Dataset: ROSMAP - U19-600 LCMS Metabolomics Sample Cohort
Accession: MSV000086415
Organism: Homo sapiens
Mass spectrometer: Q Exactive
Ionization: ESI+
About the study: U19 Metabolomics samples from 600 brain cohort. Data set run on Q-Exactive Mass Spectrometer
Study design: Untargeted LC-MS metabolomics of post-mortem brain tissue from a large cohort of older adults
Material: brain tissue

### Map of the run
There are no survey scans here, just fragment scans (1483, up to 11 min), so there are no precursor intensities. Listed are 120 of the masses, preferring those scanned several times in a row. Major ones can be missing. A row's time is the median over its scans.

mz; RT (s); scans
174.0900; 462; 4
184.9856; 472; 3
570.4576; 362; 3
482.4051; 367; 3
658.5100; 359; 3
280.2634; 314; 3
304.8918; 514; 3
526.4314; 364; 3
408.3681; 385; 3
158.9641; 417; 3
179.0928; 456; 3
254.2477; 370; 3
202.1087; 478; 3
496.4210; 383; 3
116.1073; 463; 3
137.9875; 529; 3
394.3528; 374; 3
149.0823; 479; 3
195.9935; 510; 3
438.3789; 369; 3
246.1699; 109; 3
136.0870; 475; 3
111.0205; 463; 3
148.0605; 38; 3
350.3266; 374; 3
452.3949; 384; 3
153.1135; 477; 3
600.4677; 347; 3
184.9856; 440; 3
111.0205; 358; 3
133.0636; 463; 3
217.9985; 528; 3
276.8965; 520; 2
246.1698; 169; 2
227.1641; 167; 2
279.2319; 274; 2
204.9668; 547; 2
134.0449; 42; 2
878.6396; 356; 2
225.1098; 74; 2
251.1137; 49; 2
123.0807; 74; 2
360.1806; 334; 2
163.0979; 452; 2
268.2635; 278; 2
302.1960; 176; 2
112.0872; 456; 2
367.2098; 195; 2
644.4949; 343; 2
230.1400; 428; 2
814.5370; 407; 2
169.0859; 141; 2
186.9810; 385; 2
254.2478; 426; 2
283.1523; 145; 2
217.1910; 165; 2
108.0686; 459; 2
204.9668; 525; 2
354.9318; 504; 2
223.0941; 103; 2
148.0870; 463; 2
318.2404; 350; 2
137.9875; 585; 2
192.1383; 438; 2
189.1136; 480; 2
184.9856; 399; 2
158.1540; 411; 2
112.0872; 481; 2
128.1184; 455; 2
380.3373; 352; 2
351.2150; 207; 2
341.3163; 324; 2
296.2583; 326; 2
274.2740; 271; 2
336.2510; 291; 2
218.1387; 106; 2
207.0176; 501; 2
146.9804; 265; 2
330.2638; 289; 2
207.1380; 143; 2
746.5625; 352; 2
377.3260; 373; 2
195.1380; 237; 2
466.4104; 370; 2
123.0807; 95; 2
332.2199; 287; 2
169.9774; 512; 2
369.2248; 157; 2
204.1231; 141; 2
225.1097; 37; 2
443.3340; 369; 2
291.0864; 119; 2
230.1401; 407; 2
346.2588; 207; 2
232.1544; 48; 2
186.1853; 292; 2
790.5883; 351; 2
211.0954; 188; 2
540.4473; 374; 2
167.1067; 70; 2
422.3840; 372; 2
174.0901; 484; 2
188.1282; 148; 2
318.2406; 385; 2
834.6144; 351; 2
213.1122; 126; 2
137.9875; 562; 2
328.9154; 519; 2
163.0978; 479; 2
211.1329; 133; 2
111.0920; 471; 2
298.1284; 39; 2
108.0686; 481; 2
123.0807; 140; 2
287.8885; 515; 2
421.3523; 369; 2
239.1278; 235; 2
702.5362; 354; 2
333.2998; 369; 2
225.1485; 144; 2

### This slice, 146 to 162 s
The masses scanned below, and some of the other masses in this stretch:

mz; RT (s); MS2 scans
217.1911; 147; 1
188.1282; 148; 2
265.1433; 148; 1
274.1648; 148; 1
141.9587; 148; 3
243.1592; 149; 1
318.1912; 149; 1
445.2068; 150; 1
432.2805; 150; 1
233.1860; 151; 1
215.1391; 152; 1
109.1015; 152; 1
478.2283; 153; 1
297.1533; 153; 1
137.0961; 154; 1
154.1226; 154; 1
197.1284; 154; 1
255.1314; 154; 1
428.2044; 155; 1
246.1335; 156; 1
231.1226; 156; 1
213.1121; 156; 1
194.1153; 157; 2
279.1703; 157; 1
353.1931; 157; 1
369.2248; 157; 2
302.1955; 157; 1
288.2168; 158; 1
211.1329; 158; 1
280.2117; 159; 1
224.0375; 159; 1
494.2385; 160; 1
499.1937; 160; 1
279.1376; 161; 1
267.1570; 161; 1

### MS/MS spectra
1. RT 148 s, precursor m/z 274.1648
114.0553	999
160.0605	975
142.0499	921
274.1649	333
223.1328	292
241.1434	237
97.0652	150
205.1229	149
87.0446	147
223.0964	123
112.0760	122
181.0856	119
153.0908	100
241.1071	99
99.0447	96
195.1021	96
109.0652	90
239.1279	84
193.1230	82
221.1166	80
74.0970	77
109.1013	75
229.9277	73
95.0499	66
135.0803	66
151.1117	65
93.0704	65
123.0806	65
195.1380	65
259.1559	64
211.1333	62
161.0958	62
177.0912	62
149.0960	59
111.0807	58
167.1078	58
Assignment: Ion C13H24NO5+, likely [M+H]+ of C13H23NO5; structure open.
Peak formulas, by exact mass: 74.0970 C4H12N+; 87.0446 C4H7O2+ (loss of C9H17NO3); 93.0704 C7H9+ (loss of C6H15NO5); 95.0499 C6H7O+ (loss of C7H17NO4); 97.0652 C6H9O+ (loss of C7H15NO4); 99.0447 C5H7O2+ (loss of C8H17NO3); 109.0652 C7H9O+ (loss of C6H15NO4); 109.1013 C8H13+ (loss of C5H11NO5); 111.0807 C7H11O+ (loss of C6H13NO4); 112.0760 C6H10NO+ (loss of C7H14O4); 114.0553 C5H8NO2+ (loss of C8H16O3); 123.0806 C8H11O+ (loss of C5H13NO4); 135.0803 C9H11O+; 142.0499 C6H8NO3+ (loss of C7H16O2); 149.0960 C10H13O+; 151.1117 C10H15O+ (loss of C3H9NO4); 153.0908 C9H13O2+ (loss of C4H11NO3); 160.0605 C6H10NO4+ (loss of C7H14O); 161.0958 C11H13O+; 167.1078 C10H15O2+ (loss of C3H9NO3); 177.0912 C11H13O2+; 181.0856 C10H13O3+; 193.1230 C12H17O2+; 195.1021 C11H15O3+; 195.1380 C12H19O2+ (loss of CH5NO3); 211.1333 C12H19O3+ (loss of CH5NO2); 239.1279 C13H19O4+ (loss of H2O + NH3); 274.1649 C13H24NO5+ precursor

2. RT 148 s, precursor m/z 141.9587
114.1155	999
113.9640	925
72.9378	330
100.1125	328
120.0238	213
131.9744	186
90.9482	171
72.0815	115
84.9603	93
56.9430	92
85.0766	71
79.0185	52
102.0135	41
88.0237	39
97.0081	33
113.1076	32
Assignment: Reads as inorganic or metal-containing ion.

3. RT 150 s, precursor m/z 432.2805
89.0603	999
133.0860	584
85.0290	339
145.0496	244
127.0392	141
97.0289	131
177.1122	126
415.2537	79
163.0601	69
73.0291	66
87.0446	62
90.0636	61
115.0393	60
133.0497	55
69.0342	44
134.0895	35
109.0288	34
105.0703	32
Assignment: Tentatively Nonaethylene glycol, OCCOCCOCCOCCOCCOCCOCCOCCOCCO (C18H38O10, [M+NH4]+).
Candidates for C18H38O10 [M+NH4]+, with the chance of each: Nonaethylene glycol, OCCOCCOCCOCCOCCOCCOCCOCCOCCO, p=68%; none of these, p=32%
Peak formulas, by exact mass: 69.0342 C4H5O+; 73.0291 C3H5O2+; 85.0290 C4H5O2+; 87.0446 C4H7O2+; 89.0603 C4H9O2+; 97.0289 C5H5O2+; 115.0393 C5H7O3+; 127.0392 C6H7O3+; 133.0497 C5H9O4+; 133.0860 C6H13O3+; 145.0496 C6H9O4+; 163.0601 C6H11O5+; 177.1122 C8H17O4+; 415.2537 C18H39O10+ (loss of NH3)

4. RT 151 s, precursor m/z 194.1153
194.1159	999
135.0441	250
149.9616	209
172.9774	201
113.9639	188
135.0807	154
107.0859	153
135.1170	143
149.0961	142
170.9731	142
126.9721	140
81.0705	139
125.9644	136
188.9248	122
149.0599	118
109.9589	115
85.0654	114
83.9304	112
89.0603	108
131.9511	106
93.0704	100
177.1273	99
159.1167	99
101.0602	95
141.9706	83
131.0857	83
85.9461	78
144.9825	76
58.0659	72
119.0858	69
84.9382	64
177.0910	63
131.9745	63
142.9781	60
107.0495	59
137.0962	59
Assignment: Reads as inorganic or metal-containing ion. This scan alone may not settle the call.

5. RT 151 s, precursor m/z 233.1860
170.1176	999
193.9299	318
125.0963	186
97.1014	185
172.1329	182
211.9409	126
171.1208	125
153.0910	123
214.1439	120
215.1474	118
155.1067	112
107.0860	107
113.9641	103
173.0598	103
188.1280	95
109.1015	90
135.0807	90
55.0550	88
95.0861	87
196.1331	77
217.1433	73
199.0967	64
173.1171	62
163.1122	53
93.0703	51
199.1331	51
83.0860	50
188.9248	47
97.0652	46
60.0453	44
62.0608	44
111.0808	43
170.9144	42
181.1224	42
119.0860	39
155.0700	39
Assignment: Ion formula probably C11H25N2O3+. This ion alone may not settle the call.
Peak formulas, by exact mass: 55.0550 C4H7+ (loss of C7H18N2O3); 60.0453 C2H6NO+ (loss of C9H19NO2); 62.0608 C2H8NO+ (loss of C9H17NO2); 83.0860 C6H11+ (loss of C5H14N2O3); 93.0703 C7H9+; 95.0861 C7H11+; 97.0652 C6H9O+; 97.1014 C7H13+ (loss of C4H12N2O3); 107.0860 C8H11+; 109.1015 C8H13+; 111.0808 C7H11O+; 125.0963 C8H13O+; 155.1067 C9H15O2+; 170.1176 C9H16NO2+; 172.1329 C9H18NO2+ (loss of C2H7NO); 173.1171 C9H17O3+ (loss of C2H8N2); 188.1280 C9H18NO3+ (loss of C2H7N)

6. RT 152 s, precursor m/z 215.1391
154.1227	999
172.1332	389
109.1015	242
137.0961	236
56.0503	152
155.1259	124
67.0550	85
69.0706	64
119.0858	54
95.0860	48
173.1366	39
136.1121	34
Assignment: Likely Dethiobiotin, CC1NC(=O)NC1CCCCCC(=O)O (C10H18N2O3, [M+H]+).
Candidates for C10H18N2O3 [M+H]+, with the chance of each: Dethiobiotin, CC1NC(=O)NC1CCCCCC(=O)O, p=78%; none of these, p=22%
Peak formulas, by exact mass: 56.0503 C3H6N+ (loss of C7H13NO3); 67.0550 C5H7+ (loss of C5H12N2O3); 69.0706 C5H9+ (loss of C5H10N2O3); 95.0860 C7H11+ (loss of C3H8N2O3); 109.1015 C8H13+ (loss of C2H6N2O3); 119.0858 C9H11+; 137.0961 C9H13O+ (loss of CH6N2O2); 154.1227 C9H16NO+ (loss of CH3NO2); 172.1332 C9H18NO2+ (loss of HNCO)

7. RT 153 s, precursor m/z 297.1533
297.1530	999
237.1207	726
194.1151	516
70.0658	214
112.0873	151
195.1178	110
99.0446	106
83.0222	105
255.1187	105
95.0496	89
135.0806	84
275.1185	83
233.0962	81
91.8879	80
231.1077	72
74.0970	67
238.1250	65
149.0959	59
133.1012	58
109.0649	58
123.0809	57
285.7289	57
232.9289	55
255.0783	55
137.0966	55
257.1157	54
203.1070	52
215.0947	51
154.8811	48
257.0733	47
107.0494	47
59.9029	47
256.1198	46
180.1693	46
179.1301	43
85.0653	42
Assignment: Low-mass fragments fit 137.0966 C9H13O+, 135.0806 C9H11O+, 133.1012 C10H13+, 123.0809 C8H11O+, 112.0873 C5H10N3+, 109.0649 C7H9O+, 107.0494 C7H7O+, 99.0446 C5H7O2+, 95.0496 C6H7O+, 85.0653 C5H9O+, 74.0970 C4H12N+. No confident formula. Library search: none.

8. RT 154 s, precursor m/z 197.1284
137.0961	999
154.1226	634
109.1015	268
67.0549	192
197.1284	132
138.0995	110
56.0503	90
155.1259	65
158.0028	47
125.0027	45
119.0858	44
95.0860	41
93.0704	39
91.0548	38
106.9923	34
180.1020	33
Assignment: Elutes with scan 6, and the two masses fit one molecule, C10H18N2O3, as [M+H]+ there and [M+H-H2O]+ here. The ion is then C10H17N2O2+.
Peak formulas, by exact mass: 56.0503 C3H6N+ (loss of C7H11NO2); 67.0549 C5H7+ (loss of C5H10N2O2); 95.0860 C7H11+ (loss of C3H6N2O2); 109.1015 C8H13+ (loss of C2H4N2O2); 119.0858 C9H11+ (loss of CH6N2O2); 137.0961 C9H13O+ (loss of CH4N2O); 154.1226 C9H16NO+ (loss of HNCO); 197.1284 C10H17N2O2+ precursor

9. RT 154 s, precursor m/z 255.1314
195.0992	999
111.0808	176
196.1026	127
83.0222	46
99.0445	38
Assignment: Low-mass fragments fit 111.0808 C7H11O+. Tentative formulas, best first: C10H20N2NaO4+ 0.12. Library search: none.

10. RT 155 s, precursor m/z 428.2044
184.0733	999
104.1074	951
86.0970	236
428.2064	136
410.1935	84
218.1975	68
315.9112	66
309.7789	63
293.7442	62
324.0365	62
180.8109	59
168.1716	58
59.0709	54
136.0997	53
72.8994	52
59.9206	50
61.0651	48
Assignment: Likely the lipid LPC 9:1;O2 (C17H34NO9P, [M+H]+).
Peak formulas, by exact mass: 61.0651 C3H9O+; 86.0970 C5H12N+; 104.1074 C5H14NO+; 184.0733 C5H15NO4P+; 410.1935 C17H33NO8P+ (loss of H2O); 428.2064 C17H35NO9P+ precursor

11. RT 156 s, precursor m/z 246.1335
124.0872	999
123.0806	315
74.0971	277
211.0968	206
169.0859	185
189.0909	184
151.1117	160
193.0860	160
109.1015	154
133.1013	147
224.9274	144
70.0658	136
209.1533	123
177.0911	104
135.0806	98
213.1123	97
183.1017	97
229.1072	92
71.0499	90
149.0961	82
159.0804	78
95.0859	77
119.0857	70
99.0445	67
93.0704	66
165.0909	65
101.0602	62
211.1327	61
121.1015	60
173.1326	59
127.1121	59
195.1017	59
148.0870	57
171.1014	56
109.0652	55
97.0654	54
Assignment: The ion is C11H20NO5+.
Peak formulas, by exact mass: 71.0499 C4H7O+ (loss of C7H13NO4); 93.0704 C7H9+ (loss of C4H11NO5); 95.0859 C7H11+ (loss of C4H9NO5); 97.0654 C6H9O+ (loss of C5H11NO4); 99.0445 C5H7O2+ (loss of C6H13NO3); 101.0602 C5H9O2+ (loss of C6H11NO3); 109.0652 C7H9O+ (loss of C4H11NO4); 109.1015 C8H13+ (loss of C3H7NO5); 119.0857 C9H11+; 121.1015 C9H13+ (loss of C2H7NO5); 123.0806 C8H11O+ (loss of C3H9NO4); 127.1121 C8H15O+ (loss of C3H5NO4); 133.1013 C10H13+; 135.0806 C9H11O+; 149.0961 C10H13O+; 151.1117 C10H15O+ (loss of CH5NO4); 165.0909 C10H13O2+; 169.0859 C9H13O3+ (loss of C2H7NO2); 171.1014 C9H15O3+ (loss of C2H5NO2); 183.1017 C10H15O3+ (loss of CH5NO2); 193.0860 C11H13O3+ (loss of 2 H2O + NH3); 211.0968 C11H15O4+ (loss of H2O + NH3); 229.1072 C11H17O5+ (loss of NH3)

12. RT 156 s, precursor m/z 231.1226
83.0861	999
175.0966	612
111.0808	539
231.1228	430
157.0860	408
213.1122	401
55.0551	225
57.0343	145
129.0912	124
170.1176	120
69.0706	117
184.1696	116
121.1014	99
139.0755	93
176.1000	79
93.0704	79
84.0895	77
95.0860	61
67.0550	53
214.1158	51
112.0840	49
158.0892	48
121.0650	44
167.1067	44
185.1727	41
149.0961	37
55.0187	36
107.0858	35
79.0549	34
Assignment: Ion C11H19O5+, likely [M+H]+ of C11H18O5; structure open.
Candidates for C11H18O5 [M+H]+, with the chance of each: 8-(oxiran-2-ylmethoxy)-8-oxooctanoic acid, O=C(O)CCCCCCC(=O)OCC1CO1, p=28%; none of these, p=72%
Peak formulas, by exact mass: 55.0551 C4H7+ (loss of C7H12O5); 57.0343 C3H5O+ (loss of C8H14O4); 67.0550 C5H7+ (loss of C6H12O5); 69.0706 C5H9+ (loss of C6H10O5); 83.0861 C6H11+ (loss of C5H8O5); 93.0704 C7H9+ (loss of C4H10O5); 95.0860 C7H11+ (loss of C4H8O5); 111.0808 C7H11O+ (loss of C4H8O4); 121.0650 C8H9O+; 121.1014 C9H13+ (loss of C2H6O5); 129.0912 C7H13O2+ (loss of C4H6O3); 139.0755 C8H11O2+ (loss of C3H8O3); 157.0860 C8H13O3+ (loss of C3H6O2); 167.1067 C10H15O2+ (loss of CH2O2 + H2O); 175.0966 C8H15O4+ (loss of C3H4O); 213.1122 C11H17O4+ (loss of H2O); 231.1228 C11H19O5+ precursor

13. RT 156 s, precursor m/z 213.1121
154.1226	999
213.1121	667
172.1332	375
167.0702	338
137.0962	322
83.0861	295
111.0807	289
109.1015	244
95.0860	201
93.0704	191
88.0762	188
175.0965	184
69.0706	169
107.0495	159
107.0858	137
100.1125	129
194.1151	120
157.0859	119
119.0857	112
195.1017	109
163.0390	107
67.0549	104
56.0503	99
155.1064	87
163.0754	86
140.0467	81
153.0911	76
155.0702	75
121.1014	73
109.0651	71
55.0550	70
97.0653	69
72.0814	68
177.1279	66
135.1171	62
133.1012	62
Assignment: Elutes with scan 12, and together they fit one molecule, C11H18O5, as [M+H]+ there and [M+H-H2O]+ here. So this ion is probably C11H17O4+.
Peak formulas, by exact mass: 55.0550 C4H7+ (loss of C7H10O4); 67.0549 C5H7+ (loss of C6H10O4); 69.0706 C5H9+ (loss of C6H8O4); 83.0861 C6H11+ (loss of C5H6O4); 93.0704 C7H9+ (loss of C4H8O4); 95.0860 C7H11+ (loss of C4H6O4); 97.0653 C6H9O+ (loss of C5H8O3); 107.0495 C7H7O+ (loss of C4H10O3); 107.0858 C8H11+ (loss of C3H6O4); 109.0651 C7H9O+ (loss of C4H8O3); 109.1015 C8H13+ (loss of C3H4O4); 111.0807 C7H11O+ (loss of C4H6O3); 119.0857 C9H11+ (loss of C2H6O4); 121.1014 C9H13+ (loss of C2H4O4); 133.1012 C10H13+ (loss of CH4O4); 135.1171 C10H15+ (loss of CH2O4); 137.0962 C9H13O+ (loss of C2H4O3); 153.0911 C9H13O2+ (loss of C2H4O2); 155.0702 C8H11O3+ (loss of C3H6O); 155.1064 C9H15O2+ (loss of C2H2O2); 157.0859 C8H13O3+ (loss of C3H4O); 163.0754 C10H11O2+; 167.0702 C9H11O3+ (loss of C2H6O); 175.0965 C8H15O4+ (loss of C3H2); 195.1017 C11H15O3+ (loss of H2O); 213.1121 C11H17O4+ precursor

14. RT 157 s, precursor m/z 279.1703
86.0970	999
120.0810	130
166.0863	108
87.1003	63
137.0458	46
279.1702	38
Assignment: Tentatively H-Leu-Phe-OH, CC(C)CC(N)C(=O)NC(Cc1ccccc1)C(=O)O or a related isomer (C15H22N2O3, [M+H]+).
Peak formulas, by exact mass: 86.0970 C5H12N+ (loss of C10H11NO3); 120.0810 C8H10N+ (loss of C7H13NO3); 166.0863 C9H12NO2+ (loss of C6H11NO); 279.1702 C15H23N2O3+ precursor

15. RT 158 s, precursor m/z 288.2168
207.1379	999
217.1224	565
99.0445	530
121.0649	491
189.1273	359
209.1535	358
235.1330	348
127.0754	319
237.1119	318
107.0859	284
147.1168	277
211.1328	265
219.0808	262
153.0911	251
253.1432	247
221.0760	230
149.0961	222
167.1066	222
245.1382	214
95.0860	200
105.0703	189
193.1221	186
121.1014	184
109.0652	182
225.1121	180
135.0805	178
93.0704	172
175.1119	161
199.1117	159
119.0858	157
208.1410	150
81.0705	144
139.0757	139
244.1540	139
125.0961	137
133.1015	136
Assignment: Ion C15H30NO4+, likely [M+NH4]+ of C15H26O4; structure open.
Peak formulas, by exact mass: 81.0705 C6H9+; 93.0704 C7H9+; 95.0860 C7H11+ (loss of C8H19NO4); 99.0445 C5H7O2+ (loss of C10H23NO2); 105.0703 C8H9+; 107.0859 C8H11+; 109.0652 C7H9O+; 119.0858 C9H11+; 121.0649 C8H9O+; 121.1014 C9H13+; 125.0961 C8H13O+ (loss of C7H17NO3); 127.0754 C7H11O2+ (loss of C8H19NO2); 133.1015 C10H13+; 135.0805 C9H11O+; 139.0757 C8H11O2+; 147.1168 C11H15+; 149.0961 C10H13O+; 153.0911 C9H13O2+; 175.1119 C12H15O+; 189.1273 C13H17O+; 193.1221 C12H17O2+; 207.1379 C13H19O2+; 209.1535 C13H21O2+; 211.1328 C12H19O3+; 244.1540 C12H22NO4+ (loss of C3H8)

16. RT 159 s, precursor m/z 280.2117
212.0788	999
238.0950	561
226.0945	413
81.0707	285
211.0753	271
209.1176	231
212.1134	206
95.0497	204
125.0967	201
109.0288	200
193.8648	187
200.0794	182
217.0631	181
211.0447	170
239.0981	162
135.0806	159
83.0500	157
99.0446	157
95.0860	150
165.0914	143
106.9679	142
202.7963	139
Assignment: Ion formula probably C13H30NO5+. This ion alone may not settle the call. Much of the strong signal is not assigned to this ion.

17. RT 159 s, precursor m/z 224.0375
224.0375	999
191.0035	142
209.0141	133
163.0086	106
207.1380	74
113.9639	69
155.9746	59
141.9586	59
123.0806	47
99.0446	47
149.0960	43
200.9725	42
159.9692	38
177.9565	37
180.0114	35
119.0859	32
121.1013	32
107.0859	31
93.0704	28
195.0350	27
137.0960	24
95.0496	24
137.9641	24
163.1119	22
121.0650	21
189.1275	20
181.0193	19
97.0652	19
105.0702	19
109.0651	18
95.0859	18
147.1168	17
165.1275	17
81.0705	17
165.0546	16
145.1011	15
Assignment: Ion C10H10NO3S+, likely [M+H]+ of C10H9NO3S; structure open.
Peak formulas, by exact mass: 93.0704 C7H9+ (loss of C3HNO3S); 95.0496 C6H7O+ (loss of C4H3NO2S); 99.0446 C5H7O2+ (loss of C5H3NOS); 105.0702 C8H9+ (loss of C2HNO3S); 109.0651 C7H9O+ (loss of C3HNO2S); 113.9639 C3NO2S+ (loss of C7H10O); 121.0650 C8H9O+ (loss of C2HNO2S); 163.0086 C8H5NOS+•; 165.0546 C9H9O3+ (loss of CHNS); 180.0114 C8H6NO2S+ (loss of C2H4O); 181.0193 C8H7NO2S+•; 191.0035 C9H5NO2S+•; 195.0350 C9H9NO2S+•; 209.0141 C9H7NO3S+•; 224.0375 C10H10NO3S+ precursor

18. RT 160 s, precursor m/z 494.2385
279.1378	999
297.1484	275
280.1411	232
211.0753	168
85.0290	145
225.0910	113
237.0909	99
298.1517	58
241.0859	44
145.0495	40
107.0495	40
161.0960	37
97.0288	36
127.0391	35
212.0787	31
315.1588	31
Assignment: Ion C25H36NO9+, likely [M+NH4]+ of C25H32O9; structure open. Much of the strong signal is not assigned to this ion.

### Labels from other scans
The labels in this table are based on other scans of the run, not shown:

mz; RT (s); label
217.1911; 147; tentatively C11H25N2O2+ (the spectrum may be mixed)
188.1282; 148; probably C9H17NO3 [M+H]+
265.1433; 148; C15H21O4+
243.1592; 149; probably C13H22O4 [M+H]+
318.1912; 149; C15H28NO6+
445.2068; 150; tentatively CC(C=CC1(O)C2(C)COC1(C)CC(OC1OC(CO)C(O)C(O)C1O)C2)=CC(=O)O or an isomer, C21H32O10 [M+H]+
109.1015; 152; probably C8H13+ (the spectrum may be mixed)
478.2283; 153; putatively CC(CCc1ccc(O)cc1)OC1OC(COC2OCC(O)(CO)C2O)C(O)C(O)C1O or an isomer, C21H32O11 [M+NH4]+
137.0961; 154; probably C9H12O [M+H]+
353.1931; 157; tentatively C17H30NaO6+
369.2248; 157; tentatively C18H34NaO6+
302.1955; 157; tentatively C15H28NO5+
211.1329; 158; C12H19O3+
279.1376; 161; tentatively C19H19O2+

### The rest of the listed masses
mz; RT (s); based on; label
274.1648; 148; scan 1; probably C13H23NO5 [M+H]+
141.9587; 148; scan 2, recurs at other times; probably an inorganic or metal-containing ion (perhaps background, or a peak's tail)
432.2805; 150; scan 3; tentatively Nonaethylene glycol, C18H38O10 [M+NH4]+, usually a lab contaminant
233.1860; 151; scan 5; tentatively C11H25N2O3+
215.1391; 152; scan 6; likely Dethiobiotin, C10H18N2O3 [M+H]+
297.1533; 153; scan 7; unassigned
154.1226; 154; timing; probably [M+NH4]+ of the molecule that gives 137.0961 (C9H12O)
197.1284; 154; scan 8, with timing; probably [M+H-H2O]+ of the molecule that gives 215.1391 (likely Dethiobiotin)
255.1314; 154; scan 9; unassigned
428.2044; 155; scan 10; likely LPC 9:1;O2, C17H34NO9P [M+H]+
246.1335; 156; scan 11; C11H20NO5+
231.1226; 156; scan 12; probably C11H18O5 [M+H]+
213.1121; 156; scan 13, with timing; probably [M+H-H2O]+ of the molecule that gives 231.1226 (C11H18O5)
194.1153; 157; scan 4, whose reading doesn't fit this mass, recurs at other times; unassigned (perhaps background, or a peak's tail)
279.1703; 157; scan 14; tentatively H-Leu-Phe-OH or an isomer, C15H22N2O3 [M+H]+
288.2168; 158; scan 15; probably C15H26O4 [M+NH4]+
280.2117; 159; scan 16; tentatively C13H30NO5+ (the spectrum may be mixed)
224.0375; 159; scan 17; probably C10H9NO3S [M+H]+
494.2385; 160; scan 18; probably C25H32O9 [M+NH4]+ (the spectrum may be mixed)
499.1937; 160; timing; probably [M+Na]+ of the molecule that gives 494.2385 (C25H32O9)
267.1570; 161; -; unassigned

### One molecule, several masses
- At 152 s, 2 masses probably come from one molecule, likely Dethiobiotin (C10H18N2O3): 215.1391 [M+H]+ and 197.1284 [M+H-H2O]+.
- At 154 s, 2 masses probably come from one molecule, C9H12O: 137.0961 [M+H]+ and 154.1226 [M+NH4]+.
- At 156 s, 2 masses probably come from one molecule, C11H18O5: 231.1226 [M+H]+ and 213.1121 [M+H-H2O]+.
- At 160 s, 2 masses probably come from one molecule, C25H32O9: 494.2385 [M+NH4]+ and 499.1937 [M+Na]+.